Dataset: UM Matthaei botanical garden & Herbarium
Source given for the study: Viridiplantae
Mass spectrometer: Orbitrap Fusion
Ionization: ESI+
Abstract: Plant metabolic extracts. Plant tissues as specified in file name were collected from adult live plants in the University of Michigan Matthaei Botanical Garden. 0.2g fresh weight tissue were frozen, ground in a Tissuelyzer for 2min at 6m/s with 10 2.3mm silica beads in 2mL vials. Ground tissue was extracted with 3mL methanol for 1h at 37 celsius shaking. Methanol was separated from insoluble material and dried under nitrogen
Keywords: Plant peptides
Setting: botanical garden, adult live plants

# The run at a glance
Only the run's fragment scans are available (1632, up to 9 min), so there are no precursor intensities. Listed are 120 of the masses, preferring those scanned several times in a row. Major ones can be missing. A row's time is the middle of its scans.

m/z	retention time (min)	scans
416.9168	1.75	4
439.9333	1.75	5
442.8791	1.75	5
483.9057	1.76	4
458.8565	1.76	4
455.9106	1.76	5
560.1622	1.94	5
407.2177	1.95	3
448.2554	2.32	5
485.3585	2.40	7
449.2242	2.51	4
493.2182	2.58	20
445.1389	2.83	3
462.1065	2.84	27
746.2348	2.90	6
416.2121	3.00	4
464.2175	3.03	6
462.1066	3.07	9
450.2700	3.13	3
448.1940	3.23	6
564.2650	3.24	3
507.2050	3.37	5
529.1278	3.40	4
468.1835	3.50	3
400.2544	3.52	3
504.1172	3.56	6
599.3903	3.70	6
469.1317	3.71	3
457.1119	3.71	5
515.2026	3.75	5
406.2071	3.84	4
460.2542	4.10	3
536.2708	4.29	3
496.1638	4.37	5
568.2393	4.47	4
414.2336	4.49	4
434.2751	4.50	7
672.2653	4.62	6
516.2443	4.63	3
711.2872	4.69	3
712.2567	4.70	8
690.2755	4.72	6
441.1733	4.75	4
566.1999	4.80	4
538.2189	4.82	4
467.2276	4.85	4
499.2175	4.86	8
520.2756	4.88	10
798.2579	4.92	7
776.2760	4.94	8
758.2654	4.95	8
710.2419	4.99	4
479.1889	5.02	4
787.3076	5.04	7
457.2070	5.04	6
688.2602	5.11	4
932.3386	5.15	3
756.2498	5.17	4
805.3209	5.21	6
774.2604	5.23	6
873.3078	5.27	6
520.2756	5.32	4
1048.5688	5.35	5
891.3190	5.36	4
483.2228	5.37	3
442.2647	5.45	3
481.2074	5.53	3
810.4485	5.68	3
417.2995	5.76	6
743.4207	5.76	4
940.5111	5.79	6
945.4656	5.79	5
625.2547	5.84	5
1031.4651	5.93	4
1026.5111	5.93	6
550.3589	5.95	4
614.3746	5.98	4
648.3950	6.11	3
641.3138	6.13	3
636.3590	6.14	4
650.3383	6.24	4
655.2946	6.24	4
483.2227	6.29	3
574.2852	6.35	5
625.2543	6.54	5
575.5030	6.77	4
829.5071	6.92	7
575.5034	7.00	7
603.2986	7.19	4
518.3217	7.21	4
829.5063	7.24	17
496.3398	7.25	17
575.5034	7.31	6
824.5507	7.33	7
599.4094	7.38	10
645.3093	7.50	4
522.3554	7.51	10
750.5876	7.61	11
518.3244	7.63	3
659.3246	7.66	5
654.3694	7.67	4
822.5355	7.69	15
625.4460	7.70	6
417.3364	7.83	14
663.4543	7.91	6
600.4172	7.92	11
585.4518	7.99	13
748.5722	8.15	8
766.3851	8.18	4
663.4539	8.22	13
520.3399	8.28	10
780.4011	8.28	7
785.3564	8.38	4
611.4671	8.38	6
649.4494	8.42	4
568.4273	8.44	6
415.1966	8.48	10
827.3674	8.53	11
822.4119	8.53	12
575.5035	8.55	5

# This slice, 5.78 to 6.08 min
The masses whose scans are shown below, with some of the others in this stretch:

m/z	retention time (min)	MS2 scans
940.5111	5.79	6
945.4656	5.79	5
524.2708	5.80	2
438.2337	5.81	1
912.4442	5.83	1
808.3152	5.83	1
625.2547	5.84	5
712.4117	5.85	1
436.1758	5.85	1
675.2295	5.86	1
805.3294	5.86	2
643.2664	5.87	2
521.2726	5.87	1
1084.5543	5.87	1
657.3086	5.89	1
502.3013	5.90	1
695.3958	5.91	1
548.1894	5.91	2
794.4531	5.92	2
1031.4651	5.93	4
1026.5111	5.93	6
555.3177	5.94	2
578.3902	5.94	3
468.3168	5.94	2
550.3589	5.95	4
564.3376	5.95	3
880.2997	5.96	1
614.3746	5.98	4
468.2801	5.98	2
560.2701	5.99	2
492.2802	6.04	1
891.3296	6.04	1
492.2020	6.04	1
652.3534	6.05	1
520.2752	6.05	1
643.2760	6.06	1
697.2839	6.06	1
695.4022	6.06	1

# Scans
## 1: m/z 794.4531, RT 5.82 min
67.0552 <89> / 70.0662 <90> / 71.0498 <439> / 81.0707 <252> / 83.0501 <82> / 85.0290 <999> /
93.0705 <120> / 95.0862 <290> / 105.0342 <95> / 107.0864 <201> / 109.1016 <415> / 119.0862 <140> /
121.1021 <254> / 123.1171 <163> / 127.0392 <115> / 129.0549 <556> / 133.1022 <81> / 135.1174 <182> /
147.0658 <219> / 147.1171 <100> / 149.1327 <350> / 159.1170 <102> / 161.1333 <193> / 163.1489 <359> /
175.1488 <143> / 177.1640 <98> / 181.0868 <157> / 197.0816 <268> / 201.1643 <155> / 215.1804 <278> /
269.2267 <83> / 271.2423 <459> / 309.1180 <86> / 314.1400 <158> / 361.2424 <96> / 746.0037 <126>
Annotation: Ion C38H68NO16+, likely [M+NH4]+ of C38H64O16; structure open. Likely class: Prenol lipids.
Peak assignments:
  m/z 67.0552 C5H7+
  m/z 71.0498 C4H7O+
  m/z 81.0707 C6H9+
  m/z 83.0501 C5H7O+
  m/z 85.0290 C4H5O2+
  m/z 93.0705 C7H9+
  m/z 95.0862 C7H11+
  m/z 105.0342 C7H5O+
  m/z 107.0864 C8H11+
  m/z 109.1016 C8H13+
  m/z 119.0862 C9H11+
  m/z 121.1021 C9H13+
  m/z 123.1171 C9H15+
  m/z 127.0392 C6H7O3+
  m/z 129.0549 C6H9O3+
  m/z 133.1022 C10H13+
  m/z 135.1174 C10H15+
  m/z 147.0658 C6H11O4+
  m/z 147.1171 C11H15+
  m/z 149.1327 C11H17+
  m/z 159.1170 C12H15+
  m/z 161.1333 C12H17+
  m/z 163.1489 C12H19+
  m/z 175.1488 C13H19+
  m/z 177.1640 C13H21+
  m/z 181.0868 C10H13O3+
  m/z 197.0816 C10H13O4+
  m/z 201.1643 C15H21+
  m/z 215.1804 C16H23+
  m/z 269.2267 C20H29+
  m/z 271.2423 C20H31+
  m/z 309.1180 C12H21O9+
  m/z 314.1400 C18H20NO4+

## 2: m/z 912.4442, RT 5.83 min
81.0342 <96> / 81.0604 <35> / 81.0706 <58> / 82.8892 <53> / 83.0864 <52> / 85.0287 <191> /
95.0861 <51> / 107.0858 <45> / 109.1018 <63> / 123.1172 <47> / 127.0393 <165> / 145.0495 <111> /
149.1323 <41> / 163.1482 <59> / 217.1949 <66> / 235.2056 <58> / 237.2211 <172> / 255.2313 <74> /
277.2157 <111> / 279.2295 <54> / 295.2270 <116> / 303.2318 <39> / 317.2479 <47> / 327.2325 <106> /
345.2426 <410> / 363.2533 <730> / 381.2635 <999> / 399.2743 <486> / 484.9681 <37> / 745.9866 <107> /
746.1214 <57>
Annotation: Small ions: 163.1482 C12H19+, 127.0393 C6H7O3+, 109.1018 C8H13+, 95.0861 C7H11+, 85.0287 C4H5O2+.

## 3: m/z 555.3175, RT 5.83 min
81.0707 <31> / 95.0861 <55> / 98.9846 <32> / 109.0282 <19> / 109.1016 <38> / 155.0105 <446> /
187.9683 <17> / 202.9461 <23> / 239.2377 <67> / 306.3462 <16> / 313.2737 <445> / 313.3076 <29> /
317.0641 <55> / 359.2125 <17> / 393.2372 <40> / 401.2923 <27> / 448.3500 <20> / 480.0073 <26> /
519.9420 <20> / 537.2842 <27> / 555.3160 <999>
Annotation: Tentative composition C29H47O10+. This scan alone may not settle the call.
Peak assignments:
  m/z 81.0707 C6H9+
  m/z 95.0861 C7H11+
  m/z 109.0282 C6H5O2+
  m/z 109.1016 C8H13+
  m/z 239.2377 C16H31O+
  m/z 313.2737 C19H37O3+
  m/z 555.3160 precursor

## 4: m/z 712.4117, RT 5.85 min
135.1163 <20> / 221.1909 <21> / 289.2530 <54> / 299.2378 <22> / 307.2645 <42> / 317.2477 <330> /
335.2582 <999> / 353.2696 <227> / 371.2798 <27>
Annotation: Ion C33H62NO15+, likely [M+NH4]+ of C33H58O15; structure open.
Peak assignments:
  m/z 289.2530 C20H33O+
  m/z 307.2645 C20H35O2+
  m/z 317.2477 C21H33O2+
  m/z 335.2582 C21H35O3+
  m/z 353.2696 C21H37O4+
Chance of each structure for C33H58O15 [M+NH4]+:
  CC(CCCCCCCCCCCCCC1OC(=O)C(C)C1C(=O)OC1OC(CO)C(O)C(O)C1O)OC1OC(CO)C(O)C(O)C1O (0.14)
  not listed (0.86)

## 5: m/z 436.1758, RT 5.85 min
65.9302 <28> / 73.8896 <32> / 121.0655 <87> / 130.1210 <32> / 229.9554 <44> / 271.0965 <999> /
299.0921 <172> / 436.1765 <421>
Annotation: Tentative composition C25H26NO6+.
Peak assignments:
  m/z 121.0655 C8H9O+
  m/z 271.0965 C16H15O4+ loss of C9H11NO2
  m/z 299.0921 C17H15O5+ loss of C8H11NO
  m/z 436.1765 precursor

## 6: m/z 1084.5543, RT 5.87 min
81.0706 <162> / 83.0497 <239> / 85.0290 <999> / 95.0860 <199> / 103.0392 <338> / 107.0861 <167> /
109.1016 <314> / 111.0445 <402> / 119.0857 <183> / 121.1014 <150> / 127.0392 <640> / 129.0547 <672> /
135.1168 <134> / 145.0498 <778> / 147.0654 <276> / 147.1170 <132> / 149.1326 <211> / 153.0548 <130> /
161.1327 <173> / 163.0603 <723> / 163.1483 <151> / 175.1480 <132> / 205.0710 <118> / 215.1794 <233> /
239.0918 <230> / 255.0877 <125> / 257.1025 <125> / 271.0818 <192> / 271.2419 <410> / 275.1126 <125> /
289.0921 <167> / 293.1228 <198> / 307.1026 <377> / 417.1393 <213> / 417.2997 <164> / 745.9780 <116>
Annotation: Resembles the [M+NH4]+ spectrum of Capsianoside ii (C=CC(C)(CCC=C(C)CCC=C(C)CCC=C(C)COC1OC(C)C(O)C(OC2OC(COC3OC(C)C(O)C(O)C3O)C(O)C(O)C2O)C1O)OC1OC(CO)C(O)C(O)C1OC1OC(CO)C(O)C(O)C1O, m/z 1102.5640); the precursor differs by -H2O. Ion formula C50H86NO24+. Treat the relationship as a lead only.
Peak assignments:
  m/z 81.0706 C6H9+
  m/z 83.0497 C5H7O+
  m/z 85.0290 C4H5O2+
  m/z 95.0860 C7H11+
  m/z 107.0861 C8H11+
  m/z 109.1016 C8H13+
  m/z 111.0445 C6H7O2+
  m/z 119.0857 C9H11+
  m/z 121.1014 C9H13+
  m/z 127.0392 C6H7O3+
  m/z 129.0547 C6H9O3+
  m/z 135.1168 C10H15+
  m/z 145.0498 C6H9O4+
  m/z 147.0654 C6H11O4+
  m/z 147.1170 C11H15+
  m/z 149.1326 C11H17+
  m/z 153.0548 C8H9O3+
  m/z 161.1327 C12H17+
  m/z 163.0603 C6H11O5+
  m/z 163.1483 C12H19+
  m/z 175.1480 C13H19+
  m/z 215.1794 C16H23+
  m/z 239.0918 C12H15O5+
  m/z 255.0877 C12H15O6+
  m/z 257.1025 C12H17O6+
  m/z 271.2419 C20H31+
  m/z 275.1126 C12H19O7+
  m/z 293.1228 C12H21O8+
  m/z 307.1026 C12H19O9+
  m/z 417.2997 C26H41O4+

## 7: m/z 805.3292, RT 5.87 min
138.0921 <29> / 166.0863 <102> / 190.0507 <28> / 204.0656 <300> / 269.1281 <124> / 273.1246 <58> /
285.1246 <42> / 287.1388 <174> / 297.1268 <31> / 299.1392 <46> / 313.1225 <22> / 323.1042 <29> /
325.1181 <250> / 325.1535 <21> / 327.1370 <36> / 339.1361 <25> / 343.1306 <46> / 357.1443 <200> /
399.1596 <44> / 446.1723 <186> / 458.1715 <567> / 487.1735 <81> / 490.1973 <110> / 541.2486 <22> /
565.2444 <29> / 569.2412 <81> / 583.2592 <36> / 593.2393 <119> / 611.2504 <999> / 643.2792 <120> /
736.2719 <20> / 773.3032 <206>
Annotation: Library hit: Ep-PxB-5; C41H48N4O13; [M+H]+; C=CC1=C(C)C(=Cc2[nH]c(C3c4[nH]c(Cc5[nH]c(C=O)c(C)c5CCOC5OC(CO)C(O)C(O)C5O)c(C)c4C(=O)C3C(=O)OC)c(CCC(=O)O)c2C)NC1=O. Isomers are not excluded.
Peak assignments:
  m/z 138.0921 C8H12NO+
  m/z 166.0863 C9H12NO2+
  m/z 190.0507 C10H8NO3+
  m/z 204.0656 C11H10NO3+
  m/z 269.1281 C16H17N2O2+
  m/z 273.1246 C15H17N2O3+
  m/z 287.1388 C16H19N2O3+
  m/z 299.1392 C17H19N2O3+
  m/z 325.1181 C18H17N2O4+
  m/z 357.1443 C19H21N2O5+
  m/z 399.1596 C26H23O4+
  m/z 446.1723 C25H24N3O5+
  m/z 458.1715 C26H24N3O5+
  m/z 490.1973 C27H28N3O6+
  m/z 583.2592 C38H35N2O4+
  m/z 773.3032 C40H45N4O12+ loss of CH4O

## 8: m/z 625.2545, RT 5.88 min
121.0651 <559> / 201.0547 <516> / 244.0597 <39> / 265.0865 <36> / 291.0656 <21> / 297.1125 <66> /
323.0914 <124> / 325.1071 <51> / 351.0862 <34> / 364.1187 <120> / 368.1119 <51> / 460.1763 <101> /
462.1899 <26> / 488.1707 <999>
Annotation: Ion C36H37N2O8+, likely [M+H]+ of C36H36N2O8; structure open.
Peak assignments:
  m/z 121.0651 C8H9O+
  m/z 201.0547 C12H9O3+
  m/z 297.1125 C18H17O4+
  m/z 323.0914 C19H15O5+
  m/z 325.1071 C19H17O5+
  m/z 364.1187 C21H18NO5+
  m/z 460.1763 C27H26NO6+ loss of C9H11NO2
  m/z 488.1707 C28H26NO7+ loss of C8H11NO
Chance of each structure for C36H36N2O8 [M+H]+:
  Cannabisin D, COc1cc(C2c3cc(O)c(OC)cc3C=C(C(=O)NCCc3ccc(O)cc3)C2C(=O)NCCc2ccc(O)cc2)ccc1O (0.10)
  Grossamide or its isomer, COc1cc(C2Oc3c(OC)cc(C=CC(=O)NCCc4ccc(O)cc4)cc3C2C(=O)NCCc2ccc(O)cc2)ccc1O (0.09)
  Heliotropamide, COc1cc(C=C2C(=O)N(CCc3ccc(O)cc3)C(c3ccc(O)c(OC)c3)C2C(=O)NCCc2ccc(O)cc2)ccc1O (0.05)
  COc1cc(C=C(C(=O)NCCc2ccc(O)cc2)C(=Cc2ccc(O)c(OC)c2)C(=O)NCCc2ccc(O)cc2)ccc1O (0.05)
  COc1cc(C2c3cc(O)c(OC)cc3C(=CC(=O)NCCc3ccc(O)cc3)C2C(=O)NCCc2ccc(O)cc2)ccc1O (0.05)
  not listed (0.66)

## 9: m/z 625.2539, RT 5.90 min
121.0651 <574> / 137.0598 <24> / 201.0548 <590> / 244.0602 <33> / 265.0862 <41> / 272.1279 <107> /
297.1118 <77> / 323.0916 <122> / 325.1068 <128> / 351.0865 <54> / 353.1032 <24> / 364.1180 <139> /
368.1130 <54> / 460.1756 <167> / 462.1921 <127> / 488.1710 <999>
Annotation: Ion C36H37N2O8+, likely [M+H]+ of C36H36N2O8; structure open.
Peak assignments:
  m/z 121.0651 C8H9O+
  m/z 201.0548 C12H9O3+
  m/z 265.0862 C17H13O3+
  m/z 272.1279 C16H18NO3+
  m/z 297.1118 C18H17O4+
  m/z 323.0916 C19H15O5+
  m/z 325.1068 C19H17O5+
  m/z 351.0865 C20H15O6+
  m/z 364.1180 C21H18NO5+
  m/z 368.1130 C20H18NO6+
  m/z 460.1756 C27H26NO6+ loss of C9H11NO2
  m/z 462.1921 C27H28NO6+ loss of C9H9NO2
  m/z 488.1710 C28H26NO7+ loss of C8H11NO
Chance of each structure for C36H36N2O8 [M+H]+:
  Cannabisin D, COc1cc(C2c3cc(O)c(OC)cc3C=C(C(=O)NCCc3ccc(O)cc3)C2C(=O)NCCc2ccc(O)cc2)ccc1O (0.10)
  Grossamide or its isomer, COc1cc(C2Oc3c(OC)cc(C=CC(=O)NCCc4ccc(O)cc4)cc3C2C(=O)NCCc2ccc(O)cc2)ccc1O (0.09)
  Heliotropamide, COc1cc(C=C2C(=O)N(CCc3ccc(O)cc3)C(c3ccc(O)c(OC)c3)C2C(=O)NCCc2ccc(O)cc2)ccc1O (0.05)
  COc1cc(C=C(C(=O)NCCc2ccc(O)cc2)C(=Cc2ccc(O)c(OC)c2)C(=O)NCCc2ccc(O)cc2)ccc1O (0.05)
  COc1cc(C2c3cc(O)c(OC)cc3C(=CC(=O)NCCc3ccc(O)cc3)C2C(=O)NCCc2ccc(O)cc2)ccc1O (0.05)
  not listed (0.66)

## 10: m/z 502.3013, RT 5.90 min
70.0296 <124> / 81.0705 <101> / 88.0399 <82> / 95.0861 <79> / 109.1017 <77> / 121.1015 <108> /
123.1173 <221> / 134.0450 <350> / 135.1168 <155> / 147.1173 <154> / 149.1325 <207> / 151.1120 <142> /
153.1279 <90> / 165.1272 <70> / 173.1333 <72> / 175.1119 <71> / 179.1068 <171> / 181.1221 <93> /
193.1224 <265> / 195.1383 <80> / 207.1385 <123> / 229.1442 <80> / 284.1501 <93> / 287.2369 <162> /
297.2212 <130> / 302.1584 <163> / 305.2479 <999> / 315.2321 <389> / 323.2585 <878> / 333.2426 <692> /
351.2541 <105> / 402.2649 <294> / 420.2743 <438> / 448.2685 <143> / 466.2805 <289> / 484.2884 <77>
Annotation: Ion C25H44NO9+, likely [M+H]+ of C25H43NO9; structure open.
Peak assignments:
  m/z 70.0296 C3H4NO+
  m/z 81.0705 C6H9+
  m/z 88.0399 C3H6NO2+
  m/z 95.0861 C7H11+
  m/z 109.1017 C8H13+
  m/z 121.1015 C9H13+
  m/z 123.1173 C9H15+
  m/z 134.0450 C4H8NO4+
  m/z 135.1168 C10H15+
  m/z 147.1173 C11H15+
  m/z 149.1325 C11H17+
  m/z 151.1120 C10H15O+
  m/z 153.1279 C10H17O+
  m/z 165.1272 C11H17O+
  m/z 173.1333 C13H17+
  m/z 175.1119 C12H15O+
  m/z 179.1068 C11H15O2+
  m/z 181.1221 C11H17O2+
  m/z 193.1224 C12H17O2+
  m/z 195.1383 C12H19O2+
  m/z 207.1385 C13H19O2+
  m/z 229.1442 C12H21O4+
  m/z 284.1501 C14H22NO5+
  m/z 287.2369 C20H31O+
  m/z 305.2479 C20H33O2+ loss of C5H11NO7
  m/z 323.2585 C20H35O3+ loss of C5H9NO6
  m/z 333.2426 C21H33O3+ loss of C4H11NO6
  m/z 351.2541 C21H35O4+ loss of C4H9NO5
  m/z 402.2649 C24H36NO4+
  m/z 420.2743 C24H38NO5+
  m/z 466.2805 C25H40NO7+ loss of 2 H2O

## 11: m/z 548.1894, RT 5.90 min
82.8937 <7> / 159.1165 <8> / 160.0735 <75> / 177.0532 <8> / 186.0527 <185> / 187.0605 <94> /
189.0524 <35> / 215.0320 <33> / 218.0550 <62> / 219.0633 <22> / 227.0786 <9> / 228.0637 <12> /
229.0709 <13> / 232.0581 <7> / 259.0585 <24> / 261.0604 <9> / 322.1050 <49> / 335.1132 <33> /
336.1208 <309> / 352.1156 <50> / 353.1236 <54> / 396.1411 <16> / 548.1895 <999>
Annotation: Ion C28H31NNaO9+, likely [M+Na]+ of C28H31NO9; structure open.
Peak assignments:
  m/z 160.0735 C8H11NNaO+
  m/z 186.0527 C9H9NNaO2+
  m/z 187.0605 C8H11O5+
  m/z 189.0524 C9H10NaO3+
  m/z 215.0320 C10H8NaO4+
  m/z 218.0550 C10H11NaO4+•
  m/z 219.0633 C10H12NaO4+
  m/z 229.0709 C10H13O6+
  m/z 259.0585 C12H12NaO5+
  m/z 322.1050 C17H17NNaO4+
  m/z 335.1132 C17H19O7+
  m/z 336.1208 C18H19NNaO4+
  m/z 352.1156 C18H19NNaO5+ loss of C10H12O4
  m/z 353.1236 C17H21O8+ loss of C11H10NNaO
  m/z 396.1411 C20H23NNaO6+ loss of C8H8O3
  m/z 548.1895 precursor

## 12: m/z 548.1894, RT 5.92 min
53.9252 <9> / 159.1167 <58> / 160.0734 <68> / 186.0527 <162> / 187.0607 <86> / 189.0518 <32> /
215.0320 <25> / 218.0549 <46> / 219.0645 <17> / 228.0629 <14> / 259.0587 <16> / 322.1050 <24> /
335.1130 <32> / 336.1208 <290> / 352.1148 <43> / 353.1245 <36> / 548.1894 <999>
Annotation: Ion C28H31NNaO9+, likely [M+Na]+ of C28H31NO9; structure open.
Peak assignments:
  m/z 159.1167 C12H15+
  m/z 160.0734 C8H11NNaO+
  m/z 186.0527 C9H9NNaO2+
  m/z 187.0607 C8H11O5+
  m/z 189.0518 C9H10NaO3+
  m/z 215.0320 C10H8NaO4+
  m/z 218.0549 C10H11NaO4+•
  m/z 228.0629 C11H11NNaO3+
  m/z 259.0587 C12H12NaO5+
  m/z 322.1050 C17H17NNaO4+
  m/z 335.1130 C17H19O7+
  m/z 336.1208 C18H19NNaO4+
  m/z 352.1148 C17H20O8+•
  m/z 353.1245 C17H21O8+ loss of C11H10NNaO
  m/z 548.1894 precursor

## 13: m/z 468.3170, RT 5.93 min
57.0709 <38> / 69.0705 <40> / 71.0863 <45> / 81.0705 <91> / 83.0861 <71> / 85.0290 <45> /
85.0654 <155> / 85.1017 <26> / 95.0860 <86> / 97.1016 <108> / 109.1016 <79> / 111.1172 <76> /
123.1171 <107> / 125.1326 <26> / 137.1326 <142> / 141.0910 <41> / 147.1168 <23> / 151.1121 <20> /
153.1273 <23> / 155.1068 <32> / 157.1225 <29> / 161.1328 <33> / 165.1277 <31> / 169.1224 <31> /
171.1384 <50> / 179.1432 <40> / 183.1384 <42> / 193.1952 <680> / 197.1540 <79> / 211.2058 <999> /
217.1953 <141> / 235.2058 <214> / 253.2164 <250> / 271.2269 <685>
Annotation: Ion C22H46NO9+, likely [M+NH4]+ of C22H42O9; structure open. This scan alone may not settle the call.
Peak assignments:
  m/z 69.0705 C5H9+
  m/z 71.0863 C5H11+
  m/z 81.0705 C6H9+
  m/z 83.0861 C6H11+
  m/z 85.0290 C4H5O2+
  m/z 85.0654 C5H9O+
  m/z 95.0860 C7H11+
  m/z 97.1016 C7H13+
  m/z 109.1016 C8H13+
  m/z 111.1172 C8H15+
  m/z 123.1171 C9H15+
  m/z 137.1326 C10H17+
  m/z 141.0910 C8H13O2+
  m/z 171.1384 C10H19O2+
  m/z 179.1432 C12H19O+
  m/z 183.1384 C11H19O2+
  m/z 193.1952 C14H25+
  m/z 197.1540 C12H21O2+
  m/z 211.2058 C14H27O+
  m/z 217.1953 C16H25+
  m/z 235.2058 C16H27O+
  m/z 253.2164 C16H29O2+
  m/z 271.2269 C16H31O3+ loss of C6H15NO6

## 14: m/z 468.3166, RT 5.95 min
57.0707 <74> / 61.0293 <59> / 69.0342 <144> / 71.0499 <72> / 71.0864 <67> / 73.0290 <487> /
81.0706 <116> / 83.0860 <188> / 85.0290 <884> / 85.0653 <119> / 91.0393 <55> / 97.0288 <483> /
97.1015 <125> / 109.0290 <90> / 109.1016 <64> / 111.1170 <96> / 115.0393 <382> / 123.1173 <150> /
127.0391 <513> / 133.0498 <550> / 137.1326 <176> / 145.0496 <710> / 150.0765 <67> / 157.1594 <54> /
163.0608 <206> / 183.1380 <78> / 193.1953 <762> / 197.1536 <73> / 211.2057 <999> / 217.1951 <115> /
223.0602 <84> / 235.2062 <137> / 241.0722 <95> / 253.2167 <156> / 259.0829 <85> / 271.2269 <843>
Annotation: Ion C22H46NO9+, likely [M+NH4]+ of C22H42O9; structure open.
Peak assignments:
  m/z 57.0707 C4H9+
  m/z 61.0293 C2H5O2+
  m/z 69.0342 C4H5O+
  m/z 71.0499 C4H7O+
  m/z 71.0864 C5H11+
  m/z 73.0290 C3H5O2+
  m/z 81.0706 C6H9+
  m/z 83.0860 C6H11+
  m/z 85.0290 C4H5O2+
  m/z 85.0653 C5H9O+
  m/z 91.0393 C3H7O3+
  m/z 97.0288 C5H5O2+
  m/z 97.1015 C7H13+
  m/z 109.0290 C6H5O2+
  m/z 109.1016 C8H13+
  m/z 111.1170 C8H15+
  m/z 115.0393 C5H7O3+
  m/z 123.1173 C9H15+
  m/z 127.0391 C6H7O3+
  m/z 133.0498 C5H9O4+
  m/z 137.1326 C10H17+
  m/z 145.0496 C6H9O4+
  m/z 150.0765 C5H12NO4+
  m/z 157.1594 C10H21O+
  m/z 163.0608 C6H11O5+
  m/z 183.1380 C11H19O2+
  m/z 193.1953 C14H25+
  m/z 197.1536 C12H21O2+
  m/z 211.2057 C14H27O+
  m/z 217.1951 C16H25+
  m/z 223.0602 C11H11O5+
  m/z 235.2062 C16H27O+
  m/z 253.2167 C16H29O2+
  m/z 271.2269 C16H31O3+ loss of C6H15NO6

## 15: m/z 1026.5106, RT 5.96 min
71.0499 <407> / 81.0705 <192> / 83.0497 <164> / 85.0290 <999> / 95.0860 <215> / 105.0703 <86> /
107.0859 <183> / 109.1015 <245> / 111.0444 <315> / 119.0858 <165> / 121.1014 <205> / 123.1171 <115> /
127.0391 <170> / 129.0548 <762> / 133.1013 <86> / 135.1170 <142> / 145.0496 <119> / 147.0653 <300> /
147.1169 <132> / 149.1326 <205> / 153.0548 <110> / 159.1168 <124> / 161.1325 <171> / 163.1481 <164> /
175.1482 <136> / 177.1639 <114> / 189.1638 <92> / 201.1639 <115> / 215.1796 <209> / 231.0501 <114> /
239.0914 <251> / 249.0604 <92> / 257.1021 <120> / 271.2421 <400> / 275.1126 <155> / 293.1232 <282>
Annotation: Tentatively C=CC(C)(CCC=C(C)CCC=C(C)CCC=C(C)COC1OC(COC(=O)CC(=O)O)C(OC2OC(C)C(O)C(O)C2O)C(O)C1O)OC1OC(CO)C(OC2OC(C)C(O)C(O)C2O)C(O)C1O or a related isomer (C47H76O23, [M+NH4]+). Likely class: Prenol lipids.
Peak assignments:
  m/z 71.0499 C4H7O+
  m/z 81.0705 C6H9+
  m/z 83.0497 C5H7O+
  m/z 85.0290 C4H5O2+
  m/z 95.0860 C7H11+
  m/z 105.0703 C8H9+
  m/z 107.0859 C8H11+
  m/z 109.1015 C8H13+
  m/z 111.0444 C6H7O2+
  m/z 119.0858 C9H11+
  m/z 121.1014 C9H13+
  m/z 123.1171 C9H15+
  m/z 127.0391 C6H7O3+
  m/z 129.0548 C6H9O3+
  m/z 133.1013 C10H13+
  m/z 135.1170 C10H15+
  m/z 145.0496 C6H9O4+
  m/z 147.0653 C6H11O4+
  m/z 147.1169 C11H15+
  m/z 149.1326 C11H17+
  m/z 153.0548 C8H9O3+
  m/z 159.1168 C12H15+
  m/z 161.1325 C12H17+
  m/z 163.1481 C12H19+
  m/z 175.1482 C13H19+
  m/z 177.1639 C13H21+
  m/z 189.1638 C14H21+
  m/z 201.1639 C15H21+
  m/z 215.1796 C16H23+
  m/z 231.0501 C9H11O7+
  m/z 239.0914 C12H15O5+
  m/z 249.0604 C9H13O8+
  m/z 257.1021 C12H17O6+
  m/z 271.2421 C20H31+
  m/z 275.1126 C12H19O7+
  m/z 293.1232 C12H21O8+
Chance of each structure for C47H76O23 [M+NH4]+:
  C=CC(C)(CCC=C(C)CCC=C(C)CCC=C(C)COC1OC(COC(=O)CC(=O)O)C(OC2OC(C)C(O)C(O)C2O)C(O)C1O)OC1OC(CO)C(OC2OC(C)C(O)C(O)C2O)C(O)C1O (0.40)
  Nicotianoside IV, C=CC(C)(CCC=C(C)CCC=C(C)CCC=C(C)COC1OC(CO)C(OC2OC(C)C(O)C(O)C2O)C(O)C1O)OC1OC(COC(=O)CC(=O)O)C(OC2OC(C)C(O)C(O)C2O)C(O)C1O (0.14)
  not listed (0.46)

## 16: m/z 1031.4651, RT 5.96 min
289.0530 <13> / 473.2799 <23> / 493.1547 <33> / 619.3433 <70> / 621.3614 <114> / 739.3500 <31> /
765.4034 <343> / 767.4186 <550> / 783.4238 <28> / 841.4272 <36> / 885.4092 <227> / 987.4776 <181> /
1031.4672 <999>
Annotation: Appears at about the same time as scan 15, and together they fit one molecule, C47H76O23, as [M+NH4]+ there and [M+Na]+ here. Going by this scan only: [M+Na]+ of C47H76O23; probably Nicotianoside IV, C=CC(C)(CCC=C(C)CCC=C(C)CCC=C(C)COC1OC(CO)C(OC2OC(C)C(O)C(O)C2O)C(O)C1O)OC1OC(COC(=O)CC(=O)O)C(OC2OC(C)C(O)C(O)C2O)C(O)C1O or a near isomer.
Peak assignments:
  m/z 621.3614 C32H54NaO10+
  m/z 739.3500 C35H56NaO15+
  m/z 765.4034 C38H62NaO14+
  m/z 767.4186 C38H64NaO14+
  m/z 783.4238 C33H67O20+
  m/z 841.4272 C35H69O22+ loss of C12H7NaO
  m/z 885.4092 C41H66NaO19+ loss of C6H10O4
  m/z 987.4776 C46H76NaO21+ loss of CO2
  m/z 1031.4672 precursor

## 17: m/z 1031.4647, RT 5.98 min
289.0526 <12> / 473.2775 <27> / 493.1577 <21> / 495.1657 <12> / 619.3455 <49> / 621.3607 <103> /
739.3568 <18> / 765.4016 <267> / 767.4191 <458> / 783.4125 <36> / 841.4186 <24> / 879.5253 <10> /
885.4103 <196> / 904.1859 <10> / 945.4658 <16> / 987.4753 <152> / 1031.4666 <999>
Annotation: Appears at about the same time as scan 15, and together they fit one molecule, C47H76O23, as [M+NH4]+ there and [M+Na]+ here. From this scan alone: [M+Na]+ of C47H76O23; probably Nicotianoside IV, C=CC(C)(CCC=C(C)CCC=C(C)CCC=C(C)COC1OC(CO)C(OC2OC(C)C(O)C(O)C2O)C(O)C1O)OC1OC(COC(=O)CC(=O)O)C(OC2OC(C)C(O)C(O)C2O)C(O)C1O or a near isomer.
Peak assignments:
  m/z 619.3455 C32H52NaO10+
  m/z 621.3607 C32H54NaO10+
  m/z 767.4191 C38H64NaO14+
  m/z 783.4125 C38H64NaO15+
  m/z 841.4186 C40H66NaO17+ loss of C7H10O6
  m/z 885.4103 C41H66NaO19+ loss of C6H10O4
  m/z 1031.4666 precursor

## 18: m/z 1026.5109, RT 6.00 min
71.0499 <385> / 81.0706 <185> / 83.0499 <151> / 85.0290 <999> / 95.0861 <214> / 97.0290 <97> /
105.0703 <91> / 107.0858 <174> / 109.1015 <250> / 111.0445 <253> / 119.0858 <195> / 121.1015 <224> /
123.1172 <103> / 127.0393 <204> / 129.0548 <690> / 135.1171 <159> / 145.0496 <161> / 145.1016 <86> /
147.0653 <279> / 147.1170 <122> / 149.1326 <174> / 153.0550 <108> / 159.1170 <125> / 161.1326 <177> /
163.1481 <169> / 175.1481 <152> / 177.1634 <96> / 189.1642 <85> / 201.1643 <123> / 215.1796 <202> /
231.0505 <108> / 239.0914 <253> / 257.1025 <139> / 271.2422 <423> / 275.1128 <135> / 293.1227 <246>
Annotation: Appears at about the same time as scan 16, and the two masses fit one molecule, C47H76O23, as [M+Na]+ there and [M+NH4]+ here. From this scan alone: Tentatively C=CC(C)(CCC=C(C)CCC=C(C)CCC=C(C)COC1OC(COC(=O)CC(=O)O)C(OC2OC(C)C(O)C(O)C2O)C(O)C1O)OC1OC(CO)C(OC2OC(C)C(O)C(O)C2O)C(O)C1O or a related isomer (C47H76O23, [M+NH4]+). Likely class: Prenol lipids.
Peak assignments:
  m/z 71.0499 C4H7O+
  m/z 81.0706 C6H9+
  m/z 83.0499 C5H7O+
  m/z 85.0290 C4H5O2+
  m/z 95.0861 C7H11+
  m/z 97.0290 C5H5O2+
  m/z 105.0703 C8H9+
  m/z 107.0858 C8H11+
  m/z 109.1015 C8H13+
  m/z 111.0445 C6H7O2+
  m/z 119.0858 C9H11+
  m/z 121.1015 C9H13+
  m/z 123.1172 C9H15+
  m/z 127.0393 C6H7O3+
  m/z 129.0548 C6H9O3+
  m/z 135.1171 C10H15+
  m/z 145.0496 C6H9O4+
  m/z 145.1016 C11H13+
  m/z 147.0653 C6H11O4+
  m/z 147.1170 C11H15+
  m/z 149.1326 C11H17+
  m/z 153.0550 C8H9O3+
  m/z 159.1170 C12H15+
  m/z 161.1326 C12H17+
  m/z 163.1481 C12H19+
  m/z 175.1481 C13H19+
  m/z 177.1634 C13H21+
  m/z 189.1642 C14H21+
  m/z 201.1643 C15H21+
  m/z 215.1796 C16H23+
  m/z 231.0505 C9H11O7+
  m/z 239.0914 C12H15O5+
  m/z 257.1025 C12H17O6+
  m/z 271.2422 C20H31+
  m/z 275.1128 C12H19O7+
  m/z 293.1227 C12H21O8+
Chance of each structure for C47H76O23 [M+NH4]+:
  C=CC(C)(CCC=C(C)CCC=C(C)CCC=C(C)COC1OC(COC(=O)CC(=O)O)C(OC2OC(C)C(O)C(O)C2O)C(O)C1O)OC1OC(CO)C(OC2OC(C)C(O)C(O)C2O)C(O)C1O (0.40)
  Nicotianoside IV, C=CC(C)(CCC=C(C)CCC=C(C)CCC=C(C)COC1OC(CO)C(OC2OC(C)C(O)C(O)C2O)C(O)C1O)OC1OC(COC(=O)CC(=O)O)C(OC2OC(C)C(O)C(O)C2O)C(O)C1O (0.14)
  not listed (0.46)

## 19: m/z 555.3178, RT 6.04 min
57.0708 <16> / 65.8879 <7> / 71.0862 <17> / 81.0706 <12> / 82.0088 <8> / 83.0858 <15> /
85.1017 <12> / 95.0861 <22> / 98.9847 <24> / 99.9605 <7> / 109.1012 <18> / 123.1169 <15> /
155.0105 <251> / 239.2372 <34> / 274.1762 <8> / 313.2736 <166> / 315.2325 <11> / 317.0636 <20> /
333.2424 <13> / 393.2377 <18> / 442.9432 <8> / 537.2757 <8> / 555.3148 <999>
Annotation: Small ions: 123.1169 C9H15+, 109.1012 C8H13+, 95.0861 C7H11+, 83.0858 C6H11+.

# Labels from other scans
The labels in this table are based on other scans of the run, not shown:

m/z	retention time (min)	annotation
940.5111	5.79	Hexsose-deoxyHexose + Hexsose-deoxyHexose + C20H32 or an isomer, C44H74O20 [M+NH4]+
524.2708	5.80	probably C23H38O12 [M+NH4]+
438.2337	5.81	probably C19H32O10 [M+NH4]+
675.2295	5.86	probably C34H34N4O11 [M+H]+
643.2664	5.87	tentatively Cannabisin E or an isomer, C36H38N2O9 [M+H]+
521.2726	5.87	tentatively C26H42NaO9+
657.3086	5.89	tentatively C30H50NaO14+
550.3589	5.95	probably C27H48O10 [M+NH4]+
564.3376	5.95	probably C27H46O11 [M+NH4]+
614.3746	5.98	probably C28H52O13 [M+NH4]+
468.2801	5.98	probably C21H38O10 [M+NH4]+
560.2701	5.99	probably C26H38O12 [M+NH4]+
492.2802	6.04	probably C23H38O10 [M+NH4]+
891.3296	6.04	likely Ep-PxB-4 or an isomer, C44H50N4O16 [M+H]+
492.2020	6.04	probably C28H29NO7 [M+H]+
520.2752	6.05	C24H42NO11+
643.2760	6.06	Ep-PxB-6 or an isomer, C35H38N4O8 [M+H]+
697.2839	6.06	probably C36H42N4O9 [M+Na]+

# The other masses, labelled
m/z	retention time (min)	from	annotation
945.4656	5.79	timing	probably [M+Na]+ of the molecule that gives 940.5111 (C44H74O20)
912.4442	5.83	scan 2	unassigned
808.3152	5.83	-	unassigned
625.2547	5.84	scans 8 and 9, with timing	probably [M+H-H2O]+ of the molecule that gives 643.2664 (tentatively Cannabisin E or an isomer)
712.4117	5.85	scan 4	probably C33H58O15 [M+NH4]+
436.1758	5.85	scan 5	tentatively C25H26NO6+
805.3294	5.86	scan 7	putatively Ep-PxB-5 or an isomer, C41H48N4O13 [M+H]+
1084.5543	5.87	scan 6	C50H86NO24+
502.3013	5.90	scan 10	probably C25H43NO9 [M+H]+
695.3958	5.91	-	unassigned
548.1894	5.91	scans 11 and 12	probably C28H31NO9 [M+Na]+
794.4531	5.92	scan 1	probably C38H64O16 [M+NH4]+
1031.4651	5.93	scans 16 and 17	likely Nicotianoside IV or an isomer, C47H76O23 [M+Na]+
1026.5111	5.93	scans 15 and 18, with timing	tentatively C=CC(C)(CCC=C(C)CCC=C(C)CCC=C(C)COC1OC(COC(=O)CC(=O)O)C(OC2OC(C)C(O)C(O)C2O)C(O)C1O)OC1OC(CO)C(OC2OC(C)C(O)C(O)C2O)C(O)C1O or an isomer, C47H76O23 [M+NH4]+, though it may just be [M+NH4]+ of the molecule that gives 1031.4651 (likely Nicotianoside IV or an isomer)
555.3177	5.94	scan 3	tentatively C29H47O10+
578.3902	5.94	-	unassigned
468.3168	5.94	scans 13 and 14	probably C22H42O9 [M+NH4]+
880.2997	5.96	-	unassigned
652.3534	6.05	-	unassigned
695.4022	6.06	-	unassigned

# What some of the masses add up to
- At 5.79 min, 2 masses probably come from one molecule, Hexsose-deoxyHexose + Hexsose-deoxyHexose + C20H32 or an isomer (C44H74O20): 940.5111 [M+NH4]+ and 945.4656 [M+Na]+.
- At 5.87 min, 2 masses probably come from one molecule, tentatively Cannabisin E or an isomer (C36H38N2O9): 643.2664 [M+H]+ and 625.2547 [M+H-H2O]+.